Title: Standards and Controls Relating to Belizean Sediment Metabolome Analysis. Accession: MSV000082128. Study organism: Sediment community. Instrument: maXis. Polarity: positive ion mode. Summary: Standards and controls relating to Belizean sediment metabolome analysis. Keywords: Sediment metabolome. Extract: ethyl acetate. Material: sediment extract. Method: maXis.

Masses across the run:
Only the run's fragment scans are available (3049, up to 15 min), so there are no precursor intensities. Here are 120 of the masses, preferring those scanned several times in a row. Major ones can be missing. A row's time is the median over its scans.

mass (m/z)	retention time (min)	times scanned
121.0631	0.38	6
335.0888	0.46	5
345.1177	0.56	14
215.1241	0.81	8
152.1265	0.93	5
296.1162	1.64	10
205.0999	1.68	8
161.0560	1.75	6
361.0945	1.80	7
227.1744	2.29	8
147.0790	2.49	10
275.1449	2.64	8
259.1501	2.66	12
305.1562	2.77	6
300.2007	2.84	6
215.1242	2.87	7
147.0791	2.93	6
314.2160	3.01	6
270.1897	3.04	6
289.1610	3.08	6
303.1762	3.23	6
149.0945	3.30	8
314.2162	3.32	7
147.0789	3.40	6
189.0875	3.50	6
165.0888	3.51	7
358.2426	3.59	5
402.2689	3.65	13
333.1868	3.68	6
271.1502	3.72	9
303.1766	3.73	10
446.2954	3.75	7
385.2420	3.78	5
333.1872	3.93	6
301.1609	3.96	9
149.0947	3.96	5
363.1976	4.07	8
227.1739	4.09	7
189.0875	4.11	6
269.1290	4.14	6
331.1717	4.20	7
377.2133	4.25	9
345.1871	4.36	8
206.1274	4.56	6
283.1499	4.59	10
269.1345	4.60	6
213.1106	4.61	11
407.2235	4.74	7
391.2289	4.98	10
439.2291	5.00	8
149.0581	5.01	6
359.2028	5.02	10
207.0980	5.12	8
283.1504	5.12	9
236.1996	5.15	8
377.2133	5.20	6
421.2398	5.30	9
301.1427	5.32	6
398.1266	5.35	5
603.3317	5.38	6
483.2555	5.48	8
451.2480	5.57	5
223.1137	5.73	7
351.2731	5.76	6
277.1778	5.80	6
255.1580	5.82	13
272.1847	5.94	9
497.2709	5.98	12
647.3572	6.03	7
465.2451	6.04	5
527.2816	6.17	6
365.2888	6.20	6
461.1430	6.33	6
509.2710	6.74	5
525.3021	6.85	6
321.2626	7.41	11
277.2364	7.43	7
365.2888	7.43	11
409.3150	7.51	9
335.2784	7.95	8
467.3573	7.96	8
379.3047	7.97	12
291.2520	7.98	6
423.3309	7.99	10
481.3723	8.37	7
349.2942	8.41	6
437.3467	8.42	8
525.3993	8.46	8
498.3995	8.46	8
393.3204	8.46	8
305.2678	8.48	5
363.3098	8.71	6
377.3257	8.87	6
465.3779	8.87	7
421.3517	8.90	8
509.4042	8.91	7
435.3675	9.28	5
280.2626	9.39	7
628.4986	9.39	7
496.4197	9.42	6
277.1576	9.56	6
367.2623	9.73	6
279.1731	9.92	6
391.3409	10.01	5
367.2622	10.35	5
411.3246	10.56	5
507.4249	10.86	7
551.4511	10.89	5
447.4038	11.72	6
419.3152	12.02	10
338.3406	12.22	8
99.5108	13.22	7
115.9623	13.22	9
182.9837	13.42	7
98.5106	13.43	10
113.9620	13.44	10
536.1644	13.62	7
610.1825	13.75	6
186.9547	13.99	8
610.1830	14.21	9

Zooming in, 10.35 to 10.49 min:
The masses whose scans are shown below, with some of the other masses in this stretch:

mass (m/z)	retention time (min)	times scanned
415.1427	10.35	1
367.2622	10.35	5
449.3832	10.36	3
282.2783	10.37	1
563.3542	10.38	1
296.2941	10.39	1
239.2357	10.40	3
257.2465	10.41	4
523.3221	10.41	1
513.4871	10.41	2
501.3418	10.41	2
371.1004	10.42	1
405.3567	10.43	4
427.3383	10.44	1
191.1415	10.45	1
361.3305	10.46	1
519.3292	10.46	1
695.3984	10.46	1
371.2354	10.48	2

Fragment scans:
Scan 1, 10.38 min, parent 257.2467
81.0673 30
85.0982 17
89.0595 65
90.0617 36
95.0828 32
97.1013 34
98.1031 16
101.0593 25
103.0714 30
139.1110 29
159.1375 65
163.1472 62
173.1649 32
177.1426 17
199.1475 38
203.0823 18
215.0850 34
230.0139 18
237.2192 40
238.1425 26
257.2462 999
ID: C16H33O2+; most likely C16H32O2 as [M+H]+. No structure assigned.

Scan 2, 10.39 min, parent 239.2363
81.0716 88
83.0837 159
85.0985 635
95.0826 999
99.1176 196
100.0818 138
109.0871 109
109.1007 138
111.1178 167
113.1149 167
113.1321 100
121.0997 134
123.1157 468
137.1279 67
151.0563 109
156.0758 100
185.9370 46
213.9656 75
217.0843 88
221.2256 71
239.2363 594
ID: C16H31O+; most likely C16H30O as [M+H]+. No structure assigned. Some main peaks are unassigned, so the spectrum may be mixed.

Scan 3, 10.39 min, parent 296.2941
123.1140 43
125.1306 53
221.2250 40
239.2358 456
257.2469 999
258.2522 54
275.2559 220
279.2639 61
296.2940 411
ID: Tentative composition C19H38NO+. This spectrum alone may not be enough to confirm it. Some main peaks are unassigned, so the spectrum may be mixed.

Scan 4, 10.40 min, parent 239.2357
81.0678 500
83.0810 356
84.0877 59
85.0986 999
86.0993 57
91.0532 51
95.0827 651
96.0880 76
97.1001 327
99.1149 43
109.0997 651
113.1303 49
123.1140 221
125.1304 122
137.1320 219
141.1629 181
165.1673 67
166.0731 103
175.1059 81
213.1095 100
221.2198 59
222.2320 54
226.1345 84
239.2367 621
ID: The ion is C16H31O+. This scan alone may not settle the call. Some main peaks are unassigned, so the spectrum may be mixed.

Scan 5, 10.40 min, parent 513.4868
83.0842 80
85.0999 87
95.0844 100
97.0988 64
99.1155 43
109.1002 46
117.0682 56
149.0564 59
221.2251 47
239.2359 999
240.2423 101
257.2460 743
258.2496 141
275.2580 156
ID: Elutes with scan 1, and together they fit one molecule, C16H32O2, as [M+H]+ there and [2M+H]+ here. That would make the ion C32H65O4+.
Annotated peaks: 257.2460 = C16H33O2+; 239.2359 = C16H31O+; 221.2251 = C16H29+; 117.0682 = C9H9+; 109.1002 = C8H13+; 99.1155 = C7H15+; 95.0844 = C7H11+; 85.0999 = C6H13+; 83.0842 = C6H11+

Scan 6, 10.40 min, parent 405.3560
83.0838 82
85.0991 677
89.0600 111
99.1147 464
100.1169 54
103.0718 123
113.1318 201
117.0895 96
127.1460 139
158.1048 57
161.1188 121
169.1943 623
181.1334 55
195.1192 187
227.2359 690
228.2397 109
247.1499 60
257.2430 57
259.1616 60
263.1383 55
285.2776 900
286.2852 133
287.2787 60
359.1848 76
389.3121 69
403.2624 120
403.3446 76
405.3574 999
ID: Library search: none. No confident formula. Fragments with one fitting formula: 169.1943 C12H25+, 113.1318 C8H17+.

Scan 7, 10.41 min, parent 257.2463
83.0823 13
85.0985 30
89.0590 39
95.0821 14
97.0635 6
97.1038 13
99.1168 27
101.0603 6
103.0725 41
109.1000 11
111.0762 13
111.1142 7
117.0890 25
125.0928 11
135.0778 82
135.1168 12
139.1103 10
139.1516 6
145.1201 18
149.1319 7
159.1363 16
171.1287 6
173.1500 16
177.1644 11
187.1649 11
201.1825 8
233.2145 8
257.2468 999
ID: C16H33O2+; most likely C16H32O2 as [M+H]+. No structure assigned.

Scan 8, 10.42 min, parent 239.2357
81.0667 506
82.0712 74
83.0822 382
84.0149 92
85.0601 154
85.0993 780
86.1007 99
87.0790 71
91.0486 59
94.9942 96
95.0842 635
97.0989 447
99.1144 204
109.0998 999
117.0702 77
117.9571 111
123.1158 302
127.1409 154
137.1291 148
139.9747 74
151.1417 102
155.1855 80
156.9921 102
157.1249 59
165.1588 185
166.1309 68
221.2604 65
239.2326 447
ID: The ion is C16H31O+. This scan alone may not settle the call. Some main peaks are unassigned, so the spectrum may be mixed.

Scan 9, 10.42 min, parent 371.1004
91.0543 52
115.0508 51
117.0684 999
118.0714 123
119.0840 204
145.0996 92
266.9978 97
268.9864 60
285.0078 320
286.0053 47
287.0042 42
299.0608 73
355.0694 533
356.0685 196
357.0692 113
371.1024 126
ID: Reads as siloxane background ion. This scan alone may not settle the call. Confidence 0.93.

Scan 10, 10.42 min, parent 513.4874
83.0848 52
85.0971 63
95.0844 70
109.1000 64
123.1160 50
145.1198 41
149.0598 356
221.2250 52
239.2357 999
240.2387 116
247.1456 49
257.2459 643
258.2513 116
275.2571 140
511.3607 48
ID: Comes out with scan 1, and together they fit one molecule, C16H32O2, as [M+H]+ there and [2M+H]+ here. That would make the ion C32H65O4+.
Annotated peaks: 275.2571 = C16H35O3+; 257.2459 = C16H33O2+; 239.2357 = C16H31O+; 221.2250 = C16H29+; 123.1160 = C9H15+; 109.1000 = C8H13+; 95.0844 = C7H11+; 83.0848 = C6H11+

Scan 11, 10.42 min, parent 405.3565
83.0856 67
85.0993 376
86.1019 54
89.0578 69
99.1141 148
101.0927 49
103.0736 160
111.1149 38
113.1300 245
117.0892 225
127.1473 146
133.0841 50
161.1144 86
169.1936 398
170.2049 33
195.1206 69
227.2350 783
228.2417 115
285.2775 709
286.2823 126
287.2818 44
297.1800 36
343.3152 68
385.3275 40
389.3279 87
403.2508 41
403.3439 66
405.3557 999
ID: Tentative composition C23H49O5+. Confidence 0.71.
Possible structures for C23H48O5 [M+H]+ (probability): CCCCCCCCCCCCOCC(C)OCC(C)OCC(C)OCCO (in silico) (12%); none of these (88%)
Annotated peaks: 405.3557 = C23H49O5+ (precursor); 285.2775 = C18H37O2+; 227.2350 = C15H31O+; 195.1206 = C8H19O5+; 169.1936 = C12H25+; 127.1473 = C9H19+; 103.0736 = C5H11O2+; 83.0856 = C6H11+

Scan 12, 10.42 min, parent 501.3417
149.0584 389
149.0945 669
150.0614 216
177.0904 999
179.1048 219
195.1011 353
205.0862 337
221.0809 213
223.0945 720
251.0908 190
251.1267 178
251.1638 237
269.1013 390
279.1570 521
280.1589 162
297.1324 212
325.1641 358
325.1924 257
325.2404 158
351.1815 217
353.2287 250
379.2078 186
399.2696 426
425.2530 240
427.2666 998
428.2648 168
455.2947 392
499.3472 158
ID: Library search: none. No confident formula.

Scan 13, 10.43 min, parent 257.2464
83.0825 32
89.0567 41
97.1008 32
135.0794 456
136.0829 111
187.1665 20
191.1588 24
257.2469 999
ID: The ion is C16H33O2+. This scan alone may not settle the call.

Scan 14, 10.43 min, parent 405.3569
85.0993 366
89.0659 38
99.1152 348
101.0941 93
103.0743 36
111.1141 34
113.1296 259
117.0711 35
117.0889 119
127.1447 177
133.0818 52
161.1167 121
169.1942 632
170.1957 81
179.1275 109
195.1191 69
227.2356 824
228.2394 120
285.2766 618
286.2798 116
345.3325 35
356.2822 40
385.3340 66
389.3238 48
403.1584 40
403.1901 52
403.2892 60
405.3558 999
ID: Tentative composition C23H49O5+. Confidence 0.71.
Possible structures for C23H48O5 [M+H]+ (probability): CCCCCCCCCCCCOCC(C)OCC(C)OCC(C)OCCO (in silico) (12%); none of these (88%)
Annotated peaks: 405.3558 = C23H49O5+ (precursor); 389.3238 = C22H45O5+ (loss of CH4); 345.3325 = C21H45O3+ (loss of C2H4O2); 285.2766 = C18H37O2+; 227.2356 = C15H31O+; 179.1275 = C8H19O4+; 169.1942 = C12H25+; 161.1167 = C8H17O3+; 103.0743 = C5H11O2+; 99.1152 = C7H15+

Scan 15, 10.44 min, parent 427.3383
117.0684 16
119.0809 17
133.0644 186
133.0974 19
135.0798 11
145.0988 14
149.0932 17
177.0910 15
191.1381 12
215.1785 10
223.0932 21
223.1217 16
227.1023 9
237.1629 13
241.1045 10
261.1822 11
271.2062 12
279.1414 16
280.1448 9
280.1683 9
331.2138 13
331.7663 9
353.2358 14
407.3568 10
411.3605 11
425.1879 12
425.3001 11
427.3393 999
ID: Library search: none. No confident formula. Fragments with one fitting formula: 135.0798 C9H11O+, 119.0809 C4H11N2O2+, 117.0684 C9H9+.

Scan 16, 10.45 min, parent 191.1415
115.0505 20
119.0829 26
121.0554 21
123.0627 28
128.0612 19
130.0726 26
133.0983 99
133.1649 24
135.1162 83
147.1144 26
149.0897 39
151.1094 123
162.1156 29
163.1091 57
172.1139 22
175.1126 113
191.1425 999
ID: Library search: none. No confident formula. Mass differences fit C2H4 to 163.1091. Fragments with one fitting formula: 135.1162 C10H15+.

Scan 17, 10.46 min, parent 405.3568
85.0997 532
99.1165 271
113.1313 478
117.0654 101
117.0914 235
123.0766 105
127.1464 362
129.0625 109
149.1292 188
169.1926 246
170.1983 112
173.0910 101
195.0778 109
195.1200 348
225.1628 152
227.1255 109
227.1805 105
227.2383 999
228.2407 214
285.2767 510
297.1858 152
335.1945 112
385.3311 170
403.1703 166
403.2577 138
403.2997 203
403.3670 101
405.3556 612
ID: Tentative composition C23H49O5+. This scan alone may not settle the call.

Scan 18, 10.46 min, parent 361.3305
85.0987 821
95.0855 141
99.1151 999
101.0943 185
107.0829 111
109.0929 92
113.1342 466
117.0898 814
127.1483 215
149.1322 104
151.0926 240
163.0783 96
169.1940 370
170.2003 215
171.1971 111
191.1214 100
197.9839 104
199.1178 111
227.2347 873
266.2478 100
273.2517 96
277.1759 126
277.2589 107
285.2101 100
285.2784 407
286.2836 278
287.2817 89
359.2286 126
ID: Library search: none. No confident formula. Fragments with one fitting formula: 169.1940 C12H25+, 95.0855 C7H11+.

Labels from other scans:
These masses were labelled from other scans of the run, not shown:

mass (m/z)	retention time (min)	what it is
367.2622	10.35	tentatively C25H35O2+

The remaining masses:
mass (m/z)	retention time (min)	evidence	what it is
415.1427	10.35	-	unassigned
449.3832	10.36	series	probably a PEG-type polymer or detergent, one of a series 44.026 Da apart in neutral mass
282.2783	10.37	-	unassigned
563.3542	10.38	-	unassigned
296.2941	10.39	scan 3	tentatively C19H38NO+ (the spectrum may be mixed)
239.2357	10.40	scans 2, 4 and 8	probably C16H30O [M+H]+ (the spectrum may be mixed)
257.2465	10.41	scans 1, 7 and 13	probably C16H32O2 [M+H]+
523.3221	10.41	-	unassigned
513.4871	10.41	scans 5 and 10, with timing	probably [2M+H]+ of the molecule that gives 257.2465 (C16H32O2)
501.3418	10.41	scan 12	unassigned
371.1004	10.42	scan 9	probably a siloxane background ion
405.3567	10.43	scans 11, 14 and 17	tentatively C23H49O5+, in a PEG-type series, so probably a contaminant
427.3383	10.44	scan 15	unassigned
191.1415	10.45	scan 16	unassigned
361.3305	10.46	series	probably a PEG-type polymer or detergent, one of a series 44.026 Da apart in neutral mass
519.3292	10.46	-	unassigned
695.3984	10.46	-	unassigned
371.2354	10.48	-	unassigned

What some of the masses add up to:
- At 10.41 min, 2 masses probably come from one molecule, C16H32O2: 257.2465 [M+H]+ and 513.4871 [2M+H]+.